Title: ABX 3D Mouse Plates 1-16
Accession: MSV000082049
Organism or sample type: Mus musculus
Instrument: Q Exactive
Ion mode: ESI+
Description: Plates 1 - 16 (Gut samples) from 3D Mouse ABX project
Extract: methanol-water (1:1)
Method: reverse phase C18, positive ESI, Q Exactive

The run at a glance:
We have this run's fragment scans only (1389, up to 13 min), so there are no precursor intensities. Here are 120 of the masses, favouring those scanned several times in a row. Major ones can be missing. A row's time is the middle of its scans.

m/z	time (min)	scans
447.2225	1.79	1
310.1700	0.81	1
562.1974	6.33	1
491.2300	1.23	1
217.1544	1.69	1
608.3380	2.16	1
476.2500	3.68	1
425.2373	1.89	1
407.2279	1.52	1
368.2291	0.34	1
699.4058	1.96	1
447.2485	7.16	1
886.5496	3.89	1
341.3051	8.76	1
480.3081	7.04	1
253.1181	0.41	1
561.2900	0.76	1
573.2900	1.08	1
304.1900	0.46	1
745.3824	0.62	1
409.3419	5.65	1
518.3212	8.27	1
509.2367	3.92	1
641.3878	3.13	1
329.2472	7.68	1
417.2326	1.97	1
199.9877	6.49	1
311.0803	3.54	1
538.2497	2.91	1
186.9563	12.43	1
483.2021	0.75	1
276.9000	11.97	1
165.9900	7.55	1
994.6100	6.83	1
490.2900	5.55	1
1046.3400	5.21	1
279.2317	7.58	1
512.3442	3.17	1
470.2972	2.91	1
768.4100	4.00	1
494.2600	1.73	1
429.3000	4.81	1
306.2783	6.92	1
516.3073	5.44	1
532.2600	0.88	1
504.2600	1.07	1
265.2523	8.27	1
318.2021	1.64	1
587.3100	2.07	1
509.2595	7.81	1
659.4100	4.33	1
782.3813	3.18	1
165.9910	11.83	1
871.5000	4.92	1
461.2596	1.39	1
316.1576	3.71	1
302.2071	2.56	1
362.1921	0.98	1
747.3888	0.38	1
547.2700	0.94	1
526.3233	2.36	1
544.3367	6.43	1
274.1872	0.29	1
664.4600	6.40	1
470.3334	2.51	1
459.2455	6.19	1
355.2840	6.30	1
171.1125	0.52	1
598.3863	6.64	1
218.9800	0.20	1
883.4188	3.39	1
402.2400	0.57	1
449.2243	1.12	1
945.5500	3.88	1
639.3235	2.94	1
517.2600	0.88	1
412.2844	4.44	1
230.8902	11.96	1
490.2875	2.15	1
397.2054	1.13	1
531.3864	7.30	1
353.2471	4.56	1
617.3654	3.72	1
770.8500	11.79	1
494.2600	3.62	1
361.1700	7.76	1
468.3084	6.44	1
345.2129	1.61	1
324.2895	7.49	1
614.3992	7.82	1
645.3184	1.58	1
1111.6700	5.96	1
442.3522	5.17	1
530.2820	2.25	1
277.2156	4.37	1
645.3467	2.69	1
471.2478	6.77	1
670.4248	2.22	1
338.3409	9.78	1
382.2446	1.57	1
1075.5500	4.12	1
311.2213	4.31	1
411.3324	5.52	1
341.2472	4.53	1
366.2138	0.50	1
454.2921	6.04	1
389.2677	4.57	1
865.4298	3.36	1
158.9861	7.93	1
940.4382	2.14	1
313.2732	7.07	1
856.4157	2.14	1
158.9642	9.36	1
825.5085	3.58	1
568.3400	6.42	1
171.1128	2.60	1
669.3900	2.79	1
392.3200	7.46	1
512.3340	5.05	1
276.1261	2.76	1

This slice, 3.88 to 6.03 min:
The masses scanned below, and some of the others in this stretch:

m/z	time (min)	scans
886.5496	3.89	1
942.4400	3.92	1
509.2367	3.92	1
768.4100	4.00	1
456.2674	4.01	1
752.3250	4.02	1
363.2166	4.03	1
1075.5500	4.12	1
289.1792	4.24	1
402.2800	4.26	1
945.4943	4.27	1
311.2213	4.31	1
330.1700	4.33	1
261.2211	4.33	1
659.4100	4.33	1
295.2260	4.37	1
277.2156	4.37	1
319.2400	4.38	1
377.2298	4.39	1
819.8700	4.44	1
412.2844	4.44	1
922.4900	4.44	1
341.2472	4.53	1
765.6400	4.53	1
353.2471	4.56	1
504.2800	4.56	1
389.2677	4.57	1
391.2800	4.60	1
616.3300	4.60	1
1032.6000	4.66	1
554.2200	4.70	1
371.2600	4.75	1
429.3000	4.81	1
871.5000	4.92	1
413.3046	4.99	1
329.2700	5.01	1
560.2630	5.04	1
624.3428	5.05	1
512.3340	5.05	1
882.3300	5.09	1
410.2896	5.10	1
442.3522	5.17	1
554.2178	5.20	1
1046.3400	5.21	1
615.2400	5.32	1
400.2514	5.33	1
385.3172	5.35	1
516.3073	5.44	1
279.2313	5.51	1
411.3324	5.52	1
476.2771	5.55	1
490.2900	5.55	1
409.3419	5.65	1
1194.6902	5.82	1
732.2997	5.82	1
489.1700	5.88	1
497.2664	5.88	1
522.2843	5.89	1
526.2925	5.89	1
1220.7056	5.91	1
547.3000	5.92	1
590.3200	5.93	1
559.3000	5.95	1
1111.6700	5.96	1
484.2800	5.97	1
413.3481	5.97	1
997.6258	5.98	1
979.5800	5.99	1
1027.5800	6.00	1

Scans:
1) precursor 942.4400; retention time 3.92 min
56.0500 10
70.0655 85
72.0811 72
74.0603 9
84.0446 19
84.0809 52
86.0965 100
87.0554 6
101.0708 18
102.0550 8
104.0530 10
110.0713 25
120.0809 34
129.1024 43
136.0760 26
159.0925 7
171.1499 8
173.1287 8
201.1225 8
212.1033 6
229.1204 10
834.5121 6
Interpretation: By mass alone: 173.1287 C8H17N2O2+, 171.1499 C9H19N2O+, 136.0760 C8H10NO+, 120.0809 C8H10N+, 110.0713 C5H8N3+, 102.0550 C4H8NO2+, 101.0708 C4H9N2O+, 87.0554 C3H7N2O+, 86.0965 C5H12N+, 84.0809 C5H10N+, 84.0446 C4H6NO+, 74.0603 C3H8NO+, 72.0811 C4H10N+, 70.0655 C4H8N+, 56.0500 C3H6N+. Often a marker: 136.0760 (tyrosine immonium), 120.0809 (phenylalanine immonium), 110.0713 (histidine immonium); isomers are possible. No formula scored well. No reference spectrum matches.

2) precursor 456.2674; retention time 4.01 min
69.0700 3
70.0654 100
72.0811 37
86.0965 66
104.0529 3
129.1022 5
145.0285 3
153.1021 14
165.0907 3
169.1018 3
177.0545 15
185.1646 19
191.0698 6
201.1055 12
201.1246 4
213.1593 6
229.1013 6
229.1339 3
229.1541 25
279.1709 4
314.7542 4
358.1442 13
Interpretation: By mass alone: 153.1021 C8H13N2O+, 86.0965 C5H12N+, 72.0811 C4H10N+, 70.0654 C4H8N+. Often a marker: 86.0965 (leucine or isoleucine immonium), 70.0654 (proline immonium); isomers are possible. No formula scored well. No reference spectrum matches.

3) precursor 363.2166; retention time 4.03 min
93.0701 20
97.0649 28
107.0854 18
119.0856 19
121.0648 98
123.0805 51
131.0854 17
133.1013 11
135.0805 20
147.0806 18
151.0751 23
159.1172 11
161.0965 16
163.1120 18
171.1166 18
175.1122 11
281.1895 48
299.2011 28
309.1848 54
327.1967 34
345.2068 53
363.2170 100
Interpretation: Likely formula C21H30O5 ([M+H]+, ion C21H31O5+).
Assigned peaks:
- 93.0701 = C7H9+
- 97.0649 = C6H9O+
- 107.0854 = C8H11+
- 119.0856 = C9H11+
- 121.0648 = C8H9O+
- 123.0805 = C8H11O+
- 131.0854 = C10H11+
- 133.1013 = C10H13+
- 135.0805 = C9H11O+
- 147.0806 = C10H11O+
- 151.0751 = C9H11O2+
- 159.1172 = C12H15+
- 161.0965 = C11H13O+
- 163.1120 = C11H15O+
- 171.1166 = C13H15+
- 175.1122 = C12H15O+
- 281.1895 = C20H25O+
- 299.2011 = C20H27O2+ (CH2O2 + H2O lost)
- 309.1848 = C21H25O2+ (3 H2O lost)
- 327.1967 = C21H27O3+ (2 H2O lost)
- 345.2068 = C21H29O4+ (H2O lost)
- 363.2170 = C21H31O5+ precursor
Possible structures for C21H30O5 [M+H]+ (probability):
- Hydrocortisone, CC12CCC(=O)C=C1CCC1C2C(O)CC2(C)C1CCC2(O)C(=O)CO: 13%
- 6-Hydroxycorticosterone, CC12CCC(=O)C=C1C(O)CC1C2C(O)CC2(C)C(C(=O)CO)CCC12: 7%
- CC12CCC(=O)C=C1CCC1C2C(O)CC2(C=O)C(C(O)CO)CCC12: 6%
- CC12CCC(=O)C=C1CCC1C2C(O)CC2(C)C(C(=O)C(O)O)CCC12: 5%
- not listed: 69%

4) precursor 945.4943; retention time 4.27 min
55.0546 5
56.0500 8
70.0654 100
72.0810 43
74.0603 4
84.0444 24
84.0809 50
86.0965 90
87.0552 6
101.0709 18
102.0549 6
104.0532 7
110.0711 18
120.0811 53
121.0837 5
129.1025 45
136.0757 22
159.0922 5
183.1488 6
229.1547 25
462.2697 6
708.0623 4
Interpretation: By mass alone: 136.0757 C8H10NO+, 120.0811 C8H10N+, 110.0711 C5H8N3+, 102.0549 C4H8NO2+, 101.0709 C4H9N2O+, 87.0552 C3H7N2O+, 86.0965 C5H12N+, 84.0809 C5H10N+, 84.0444 C4H6NO+, 72.0810 C4H10N+, 70.0654 C4H8N+, 56.0500 C3H6N+. Often a marker: 136.0757 (tyrosine immonium), 120.0811 (phenylalanine immonium), 110.0711 (histidine immonium); isomers are possible. No formula scored well. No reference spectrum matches.

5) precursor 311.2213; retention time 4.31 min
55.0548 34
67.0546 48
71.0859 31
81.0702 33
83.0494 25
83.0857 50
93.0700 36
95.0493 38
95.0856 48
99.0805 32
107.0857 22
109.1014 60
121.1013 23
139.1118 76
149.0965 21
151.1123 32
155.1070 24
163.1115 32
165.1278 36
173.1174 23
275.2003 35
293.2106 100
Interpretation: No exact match. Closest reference: FA 18:3;O ([M+H]+ 295.2268), shifted by +15.9949 (+O). Formula C18H30O4, [M+H]+. The formula is firmer than the structure.
Assigned peaks:
- 55.0548 = C4H7+
- 67.0546 = C5H7+
- 71.0859 = C5H11+
- 81.0702 = C6H9+
- 83.0494 = C5H7O+
- 83.0857 = C6H11+
- 93.0700 = C7H9+
- 95.0493 = C6H7O+
- 95.0856 = C7H11+
- 99.0805 = C6H11O+
- 107.0857 = C8H11+
- 109.1014 = C8H13+
- 121.1013 = C9H13+
- 139.1118 = C9H15O+
- 149.0965 = C10H13O+
- 151.1123 = C10H15O+
- 163.1115 = C11H15O+
- 165.1278 = C11H17O+
- 275.2003 = C18H27O2+ (2 H2O lost)
- 293.2106 = C18H29O3+ (H2O lost)

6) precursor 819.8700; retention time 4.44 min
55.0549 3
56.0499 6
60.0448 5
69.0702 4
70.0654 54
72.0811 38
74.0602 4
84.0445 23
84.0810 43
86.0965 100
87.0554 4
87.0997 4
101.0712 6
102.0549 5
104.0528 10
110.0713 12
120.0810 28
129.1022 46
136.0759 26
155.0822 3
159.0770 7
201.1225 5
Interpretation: By mass alone: 136.0759 C8H10NO+, 120.0810 C8H10N+, 110.0713 C5H8N3+, 101.0712 C4H9N2O+, 86.0965 C5H12N+, 84.0810 C5H10N+, 84.0445 C4H6NO+, 72.0811 C4H10N+, 70.0654 C4H8N+, 56.0499 C3H6N+. Often a marker: 136.0759 (tyrosine immonium), 120.0810 (phenylalanine immonium), 86.0965 (leucine or isoleucine immonium); isomers are possible. No formula scored well. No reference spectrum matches.

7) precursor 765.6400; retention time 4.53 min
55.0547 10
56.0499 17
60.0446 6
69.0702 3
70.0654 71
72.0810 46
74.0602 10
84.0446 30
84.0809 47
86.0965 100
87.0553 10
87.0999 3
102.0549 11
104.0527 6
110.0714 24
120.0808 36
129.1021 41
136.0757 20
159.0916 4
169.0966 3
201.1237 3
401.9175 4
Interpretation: By mass alone: 136.0757 C8H10NO+, 120.0808 C8H10N+, 110.0714 C5H8N3+, 102.0549 C4H8NO2+, 87.0553 C3H7N2O+, 86.0965 C5H12N+, 84.0809 C5H10N+, 84.0446 C4H6NO+, 74.0602 C3H8NO+, 72.0810 C4H10N+, 70.0654 C4H8N+, 60.0446 C2H6NO+, 56.0499 C3H6N+, 55.0547 C4H7+. Often a marker: 136.0757 (tyrosine immonium), 120.0808 (phenylalanine immonium), 110.0714 (histidine immonium); isomers are possible. No formula scored well. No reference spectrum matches.

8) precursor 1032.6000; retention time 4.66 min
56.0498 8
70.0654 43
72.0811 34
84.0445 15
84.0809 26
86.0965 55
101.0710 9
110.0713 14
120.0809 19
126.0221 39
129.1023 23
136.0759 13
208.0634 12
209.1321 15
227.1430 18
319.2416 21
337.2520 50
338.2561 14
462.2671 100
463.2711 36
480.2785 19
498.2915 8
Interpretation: By mass alone: 136.0759 C8H10NO+, 120.0809 C8H10N+, 110.0713 C5H8N3+, 101.0710 C4H9N2O+, 86.0965 C5H12N+, 84.0809 C5H10N+, 84.0445 C4H6NO+, 72.0811 C4H10N+, 70.0654 C4H8N+, 56.0498 C3H6N+. Often a marker: 120.0809 (phenylalanine immonium), 86.0965 (leucine or isoleucine immonium), 84.0809 (lysine or pipecolate immonium); isomers are possible. No formula scored well. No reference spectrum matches.

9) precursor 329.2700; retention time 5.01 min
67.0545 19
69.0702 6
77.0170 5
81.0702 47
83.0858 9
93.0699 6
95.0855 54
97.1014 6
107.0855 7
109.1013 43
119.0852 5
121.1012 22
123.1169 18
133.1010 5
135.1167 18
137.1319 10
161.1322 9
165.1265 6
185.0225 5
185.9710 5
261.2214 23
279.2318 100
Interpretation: Likely formula C19H36O4 ([M+H]+, ion C19H37O4+).
Assigned peaks:
- 67.0545 = C5H7+
- 69.0702 = C5H9+
- 81.0702 = C6H9+
- 83.0858 = C6H11+
- 93.0699 = C7H9+
- 95.0855 = C7H11+
- 97.1014 = C7H13+
- 107.0855 = C8H11+
- 109.1013 = C8H13+
- 119.0852 = C9H11+
- 121.1012 = C9H13+
- 123.1169 = C9H15+
- 133.1010 = C10H13+
- 135.1167 = C10H15+
- 137.1319 = C10H17+
- 161.1322 = C12H17+
- 165.1265 = C11H17O+
- 261.2214 = C18H29O+
- 279.2318 = C18H31O2+

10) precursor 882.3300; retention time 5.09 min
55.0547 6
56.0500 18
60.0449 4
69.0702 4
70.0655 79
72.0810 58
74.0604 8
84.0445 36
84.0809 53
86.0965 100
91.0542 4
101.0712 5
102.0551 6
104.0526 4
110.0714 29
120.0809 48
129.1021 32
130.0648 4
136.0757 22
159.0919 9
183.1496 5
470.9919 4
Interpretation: By mass alone: 159.0919 C10H11N2+, 136.0757 C8H10NO+, 120.0809 C8H10N+, 110.0714 C5H8N3+, 102.0551 C4H8NO2+, 86.0965 C5H12N+, 84.0809 C5H10N+, 84.0445 C4H6NO+, 74.0604 C3H8NO+, 72.0810 C4H10N+, 70.0655 C4H8N+, 56.0500 C3H6N+, 55.0547 C4H7+. Often a marker: 136.0757 (tyrosine immonium), 120.0809 (phenylalanine immonium), 110.0714 (histidine immonium); isomers are possible. No formula scored well. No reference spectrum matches.

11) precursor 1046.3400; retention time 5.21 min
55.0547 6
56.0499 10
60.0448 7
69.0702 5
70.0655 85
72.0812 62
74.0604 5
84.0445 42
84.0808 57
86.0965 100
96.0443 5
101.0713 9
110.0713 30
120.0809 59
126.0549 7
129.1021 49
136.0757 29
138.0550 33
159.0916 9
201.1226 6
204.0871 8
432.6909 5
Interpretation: By mass alone: 159.0916 C10H11N2+, 138.0550 C7H8NO2+, 136.0757 C8H10NO+, 126.0549 C6H8NO2+, 120.0809 C8H10N+, 110.0713 C5H8N3+, 101.0713 C4H9N2O+, 96.0443 C5H6NO+, 86.0965 C5H12N+, 84.0808 C5H10N+, 84.0445 C4H6NO+, 74.0604 C3H8NO+, 72.0812 C4H10N+, 70.0655 C4H8N+, 69.0702 C5H9+, 60.0448 C2H6NO+, 56.0499 C3H6N+, 55.0547 C4H7+. Often a marker: 136.0757 (tyrosine immonium), 120.0809 (phenylalanine immonium), 110.0713 (histidine immonium); isomers are possible. No formula scored well. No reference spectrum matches.

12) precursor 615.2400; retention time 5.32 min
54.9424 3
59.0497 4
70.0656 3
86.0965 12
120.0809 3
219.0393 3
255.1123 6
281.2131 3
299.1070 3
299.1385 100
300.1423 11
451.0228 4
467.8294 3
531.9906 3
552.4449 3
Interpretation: By mass alone: 86.0965 C5H12N+. Ranked ion formulas (unconfirmed): C27H39N2O14+, score 0.24. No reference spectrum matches.

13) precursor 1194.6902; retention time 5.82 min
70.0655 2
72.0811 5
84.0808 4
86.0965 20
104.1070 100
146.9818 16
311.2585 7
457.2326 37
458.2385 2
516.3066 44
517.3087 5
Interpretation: By mass alone: 104.1070 C5H14NO+, 86.0965 C5H12N+. Often a marker: 104.1070 (choline), 86.0965 (leucine or isoleucine immonium); isomers are possible. No formula scored well. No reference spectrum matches.

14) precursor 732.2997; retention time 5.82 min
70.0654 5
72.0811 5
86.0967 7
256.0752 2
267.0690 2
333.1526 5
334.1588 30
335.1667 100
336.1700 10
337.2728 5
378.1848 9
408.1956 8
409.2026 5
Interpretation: By mass alone: 86.0967 C5H12N+, 70.0654 C4H8N+. Ranked ion formulas (unconfirmed): C38H47NNaO12+, score 0.09. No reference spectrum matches.

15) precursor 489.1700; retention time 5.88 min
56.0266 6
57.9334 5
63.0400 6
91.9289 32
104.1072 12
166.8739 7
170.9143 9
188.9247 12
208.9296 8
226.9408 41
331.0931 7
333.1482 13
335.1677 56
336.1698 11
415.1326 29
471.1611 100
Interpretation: Losses from the precursor: H2O to 471.1611. By mass alone: 104.1072 C5H14NO+. No formula scored well. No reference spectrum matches.

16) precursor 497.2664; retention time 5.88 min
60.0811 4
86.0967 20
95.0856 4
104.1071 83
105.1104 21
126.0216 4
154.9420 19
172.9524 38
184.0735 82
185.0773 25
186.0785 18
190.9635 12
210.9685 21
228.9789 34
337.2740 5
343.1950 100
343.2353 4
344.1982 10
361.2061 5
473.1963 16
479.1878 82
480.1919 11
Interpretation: By mass alone: 104.1071 C5H14NO+, 86.0967 C5H12N+. Often a marker: 104.1071 (choline); isomers are possible. No formula scored well. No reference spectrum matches.

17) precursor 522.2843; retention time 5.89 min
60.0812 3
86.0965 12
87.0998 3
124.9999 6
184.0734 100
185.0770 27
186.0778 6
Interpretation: Probably LPS 18:2, C24H44NO9P, as [M+H]+. A better scan would help confirm this.
Assigned peaks:
- 86.0965 = C5H12N+
- 124.9999 = C2H6O4P+
- 184.0734 = C5H15NO4P+

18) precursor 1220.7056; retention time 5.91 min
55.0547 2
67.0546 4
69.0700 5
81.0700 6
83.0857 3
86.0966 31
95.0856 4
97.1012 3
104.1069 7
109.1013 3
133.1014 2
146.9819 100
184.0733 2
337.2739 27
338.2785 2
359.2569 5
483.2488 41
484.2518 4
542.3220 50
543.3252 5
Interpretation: By mass alone: 104.1069 C5H14NO+, 86.0966 C5H12N+, 81.0700 C6H9+. No formula scored well. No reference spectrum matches.

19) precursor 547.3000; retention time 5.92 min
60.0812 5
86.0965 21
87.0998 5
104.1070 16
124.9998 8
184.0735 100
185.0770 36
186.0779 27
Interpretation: By mass alone: 104.1070 C5H14NO+, 86.0965 C5H12N+. Often a marker: 104.1070 (choline); isomers are possible. No formula scored well. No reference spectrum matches.

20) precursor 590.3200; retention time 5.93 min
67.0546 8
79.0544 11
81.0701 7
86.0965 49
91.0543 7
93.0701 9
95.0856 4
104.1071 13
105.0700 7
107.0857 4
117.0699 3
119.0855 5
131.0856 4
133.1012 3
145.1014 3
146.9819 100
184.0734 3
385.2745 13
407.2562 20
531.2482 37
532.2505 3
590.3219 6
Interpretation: Tentatively the lipid LPC 22:6 (C30H50NO7P, [M+Na]+).
Assigned peaks:
- 67.0546 = C5H7+
- 79.0544 = C6H7+
- 81.0701 = C6H9+
- 86.0965 = C5H12N+
- 91.0543 = C7H7+
- 93.0701 = C7H9+
- 95.0856 = C7H11+
- 104.1071 = C5H14NO+
- 105.0700 = C8H9+
- 107.0857 = C8H11+
- 119.0855 = C9H11+
- 146.9819 = C2H5NaO4P+
- 385.2745 = C25H37O3+
- 531.2482 = C27H41NaO7P+ (C3H9N lost)
- 590.3219 = C30H50NNaO7P+ precursor

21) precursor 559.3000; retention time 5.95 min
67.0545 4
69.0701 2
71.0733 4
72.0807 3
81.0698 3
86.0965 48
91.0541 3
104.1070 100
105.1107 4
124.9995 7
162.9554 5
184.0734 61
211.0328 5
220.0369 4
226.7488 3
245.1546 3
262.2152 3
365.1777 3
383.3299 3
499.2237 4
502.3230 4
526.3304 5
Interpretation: By mass alone: 104.1070 C5H14NO+, 86.0965 C5H12N+. Often a marker: 104.1070 (choline); isomers are possible. No formula scored well. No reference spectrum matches.

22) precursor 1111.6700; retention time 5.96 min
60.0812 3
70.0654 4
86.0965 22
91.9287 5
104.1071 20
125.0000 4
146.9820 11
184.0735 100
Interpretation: By mass alone: 104.1071 C5H14NO+, 86.0965 C5H12N+. Often a marker: 104.1071 (choline); isomers are possible. No formula scored well. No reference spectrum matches.

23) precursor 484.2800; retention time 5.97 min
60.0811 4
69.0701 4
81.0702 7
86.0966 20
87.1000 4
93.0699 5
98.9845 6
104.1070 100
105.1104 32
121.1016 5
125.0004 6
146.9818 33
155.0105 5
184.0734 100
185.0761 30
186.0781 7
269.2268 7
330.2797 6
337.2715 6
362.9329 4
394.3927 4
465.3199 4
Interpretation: Ion formula probably C23H44NNaO6P+. A better scan would help confirm this.
Assigned peaks:
- 81.0702 = C6H9+
- 86.0966 = C5H12N+
- 93.0699 = C7H9+
- 104.1070 = C5H14NO+
- 121.1016 = C9H13+
- 146.9818 = C2H5NaO4P+
- 269.2268 = C20H29+
- 330.2797 = C22H36NO+
- 337.2715 = C19H38NaO3+

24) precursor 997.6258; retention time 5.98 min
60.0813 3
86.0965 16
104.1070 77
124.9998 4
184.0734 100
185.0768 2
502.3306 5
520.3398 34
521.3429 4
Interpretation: By mass alone: 104.1070 C5H14NO+, 86.0965 C5H12N+. Often a marker: 104.1070 (choline); isomers are possible. No formula scored well. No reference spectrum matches.

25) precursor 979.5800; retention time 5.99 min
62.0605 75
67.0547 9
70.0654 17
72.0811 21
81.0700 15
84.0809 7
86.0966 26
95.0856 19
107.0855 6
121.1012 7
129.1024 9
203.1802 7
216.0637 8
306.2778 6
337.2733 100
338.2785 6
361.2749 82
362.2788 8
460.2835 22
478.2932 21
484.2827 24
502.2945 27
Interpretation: By mass alone: 121.1012 C9H13+, 107.0855 C8H11+, 95.0856 C7H11+, 86.0966 C5H12N+, 84.0809 C5H10N+, 81.0700 C6H9+, 72.0811 C4H10N+, 70.0654 C4H8N+, 67.0547 C5H7+, 62.0605 C2H8NO+. Often a marker: 86.0966 (leucine or isoleucine immonium), 70.0654 (proline immonium); isomers are possible. No formula scored well. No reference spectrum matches.

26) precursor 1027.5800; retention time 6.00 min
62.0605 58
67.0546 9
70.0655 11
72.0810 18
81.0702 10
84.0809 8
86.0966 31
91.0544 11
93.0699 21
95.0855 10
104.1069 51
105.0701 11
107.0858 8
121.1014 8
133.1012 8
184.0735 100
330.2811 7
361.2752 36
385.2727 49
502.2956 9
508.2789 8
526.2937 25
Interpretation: By mass alone: 133.1012 C10H13+, 121.1014 C9H13+, 107.0858 C8H11+, 105.0701 C8H9+, 104.1069 C5H14NO+, 95.0855 C7H11+, 93.0699 C7H9+, 91.0544 C7H7+, 86.0966 C5H12N+, 84.0809 C5H10N+, 81.0702 C6H9+, 72.0810 C4H10N+, 70.0655 C4H8N+, 67.0546 C5H7+, 62.0605 C2H8NO+. Often a marker: 104.1069 (choline); isomers are possible. No formula scored well. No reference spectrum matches.

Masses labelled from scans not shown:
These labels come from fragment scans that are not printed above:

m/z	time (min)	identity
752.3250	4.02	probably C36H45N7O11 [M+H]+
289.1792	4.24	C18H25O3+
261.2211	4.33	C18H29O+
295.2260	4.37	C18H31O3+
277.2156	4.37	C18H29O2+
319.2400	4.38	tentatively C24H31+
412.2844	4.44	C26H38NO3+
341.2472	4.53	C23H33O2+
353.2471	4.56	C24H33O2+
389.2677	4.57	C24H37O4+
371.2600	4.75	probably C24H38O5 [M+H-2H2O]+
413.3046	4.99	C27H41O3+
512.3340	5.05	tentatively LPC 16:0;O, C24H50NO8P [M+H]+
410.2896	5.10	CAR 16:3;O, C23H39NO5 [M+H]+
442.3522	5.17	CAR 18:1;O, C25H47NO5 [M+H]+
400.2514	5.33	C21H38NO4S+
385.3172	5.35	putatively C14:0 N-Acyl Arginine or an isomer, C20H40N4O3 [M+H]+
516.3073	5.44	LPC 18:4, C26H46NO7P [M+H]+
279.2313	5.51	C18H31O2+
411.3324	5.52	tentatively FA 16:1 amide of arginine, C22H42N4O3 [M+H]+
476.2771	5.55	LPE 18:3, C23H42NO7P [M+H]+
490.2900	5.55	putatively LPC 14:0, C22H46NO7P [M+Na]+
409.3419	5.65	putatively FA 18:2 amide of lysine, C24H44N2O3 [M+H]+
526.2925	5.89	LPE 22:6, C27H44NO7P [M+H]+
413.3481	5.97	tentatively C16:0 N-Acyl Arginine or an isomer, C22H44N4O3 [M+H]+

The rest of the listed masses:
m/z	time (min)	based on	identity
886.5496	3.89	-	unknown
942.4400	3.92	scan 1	unknown
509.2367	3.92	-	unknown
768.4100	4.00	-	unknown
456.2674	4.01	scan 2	unknown
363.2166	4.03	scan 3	probably C21H30O5 [M+H]+
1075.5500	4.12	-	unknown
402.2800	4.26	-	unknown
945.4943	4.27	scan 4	unknown
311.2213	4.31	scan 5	probably C18H30O4 [M+H]+
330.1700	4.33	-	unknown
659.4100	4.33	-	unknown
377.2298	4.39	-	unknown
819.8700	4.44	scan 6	unknown
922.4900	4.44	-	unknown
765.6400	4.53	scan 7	unknown
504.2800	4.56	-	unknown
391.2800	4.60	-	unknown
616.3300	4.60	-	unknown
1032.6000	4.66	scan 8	unknown
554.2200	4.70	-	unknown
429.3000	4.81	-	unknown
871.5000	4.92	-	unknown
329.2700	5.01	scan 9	probably C19H36O4 [M+H]+
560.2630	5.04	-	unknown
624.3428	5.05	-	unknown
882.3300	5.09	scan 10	unknown
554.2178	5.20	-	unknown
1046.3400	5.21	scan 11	unknown
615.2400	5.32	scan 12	unknown
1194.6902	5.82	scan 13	unknown
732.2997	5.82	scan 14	unknown
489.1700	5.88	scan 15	unknown
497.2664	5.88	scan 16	unknown
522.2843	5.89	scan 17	likely LPS 18:2, C24H44NO9P [M+H]+
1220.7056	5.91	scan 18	unknown
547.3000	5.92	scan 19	unknown
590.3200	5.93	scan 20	tentatively LPC 22:6, C30H50NO7P [M+Na]+
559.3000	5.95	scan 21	unknown
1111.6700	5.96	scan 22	unknown
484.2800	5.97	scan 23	tentatively C23H44NNaO6P+
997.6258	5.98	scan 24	unknown
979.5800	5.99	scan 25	unknown
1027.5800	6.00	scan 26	unknown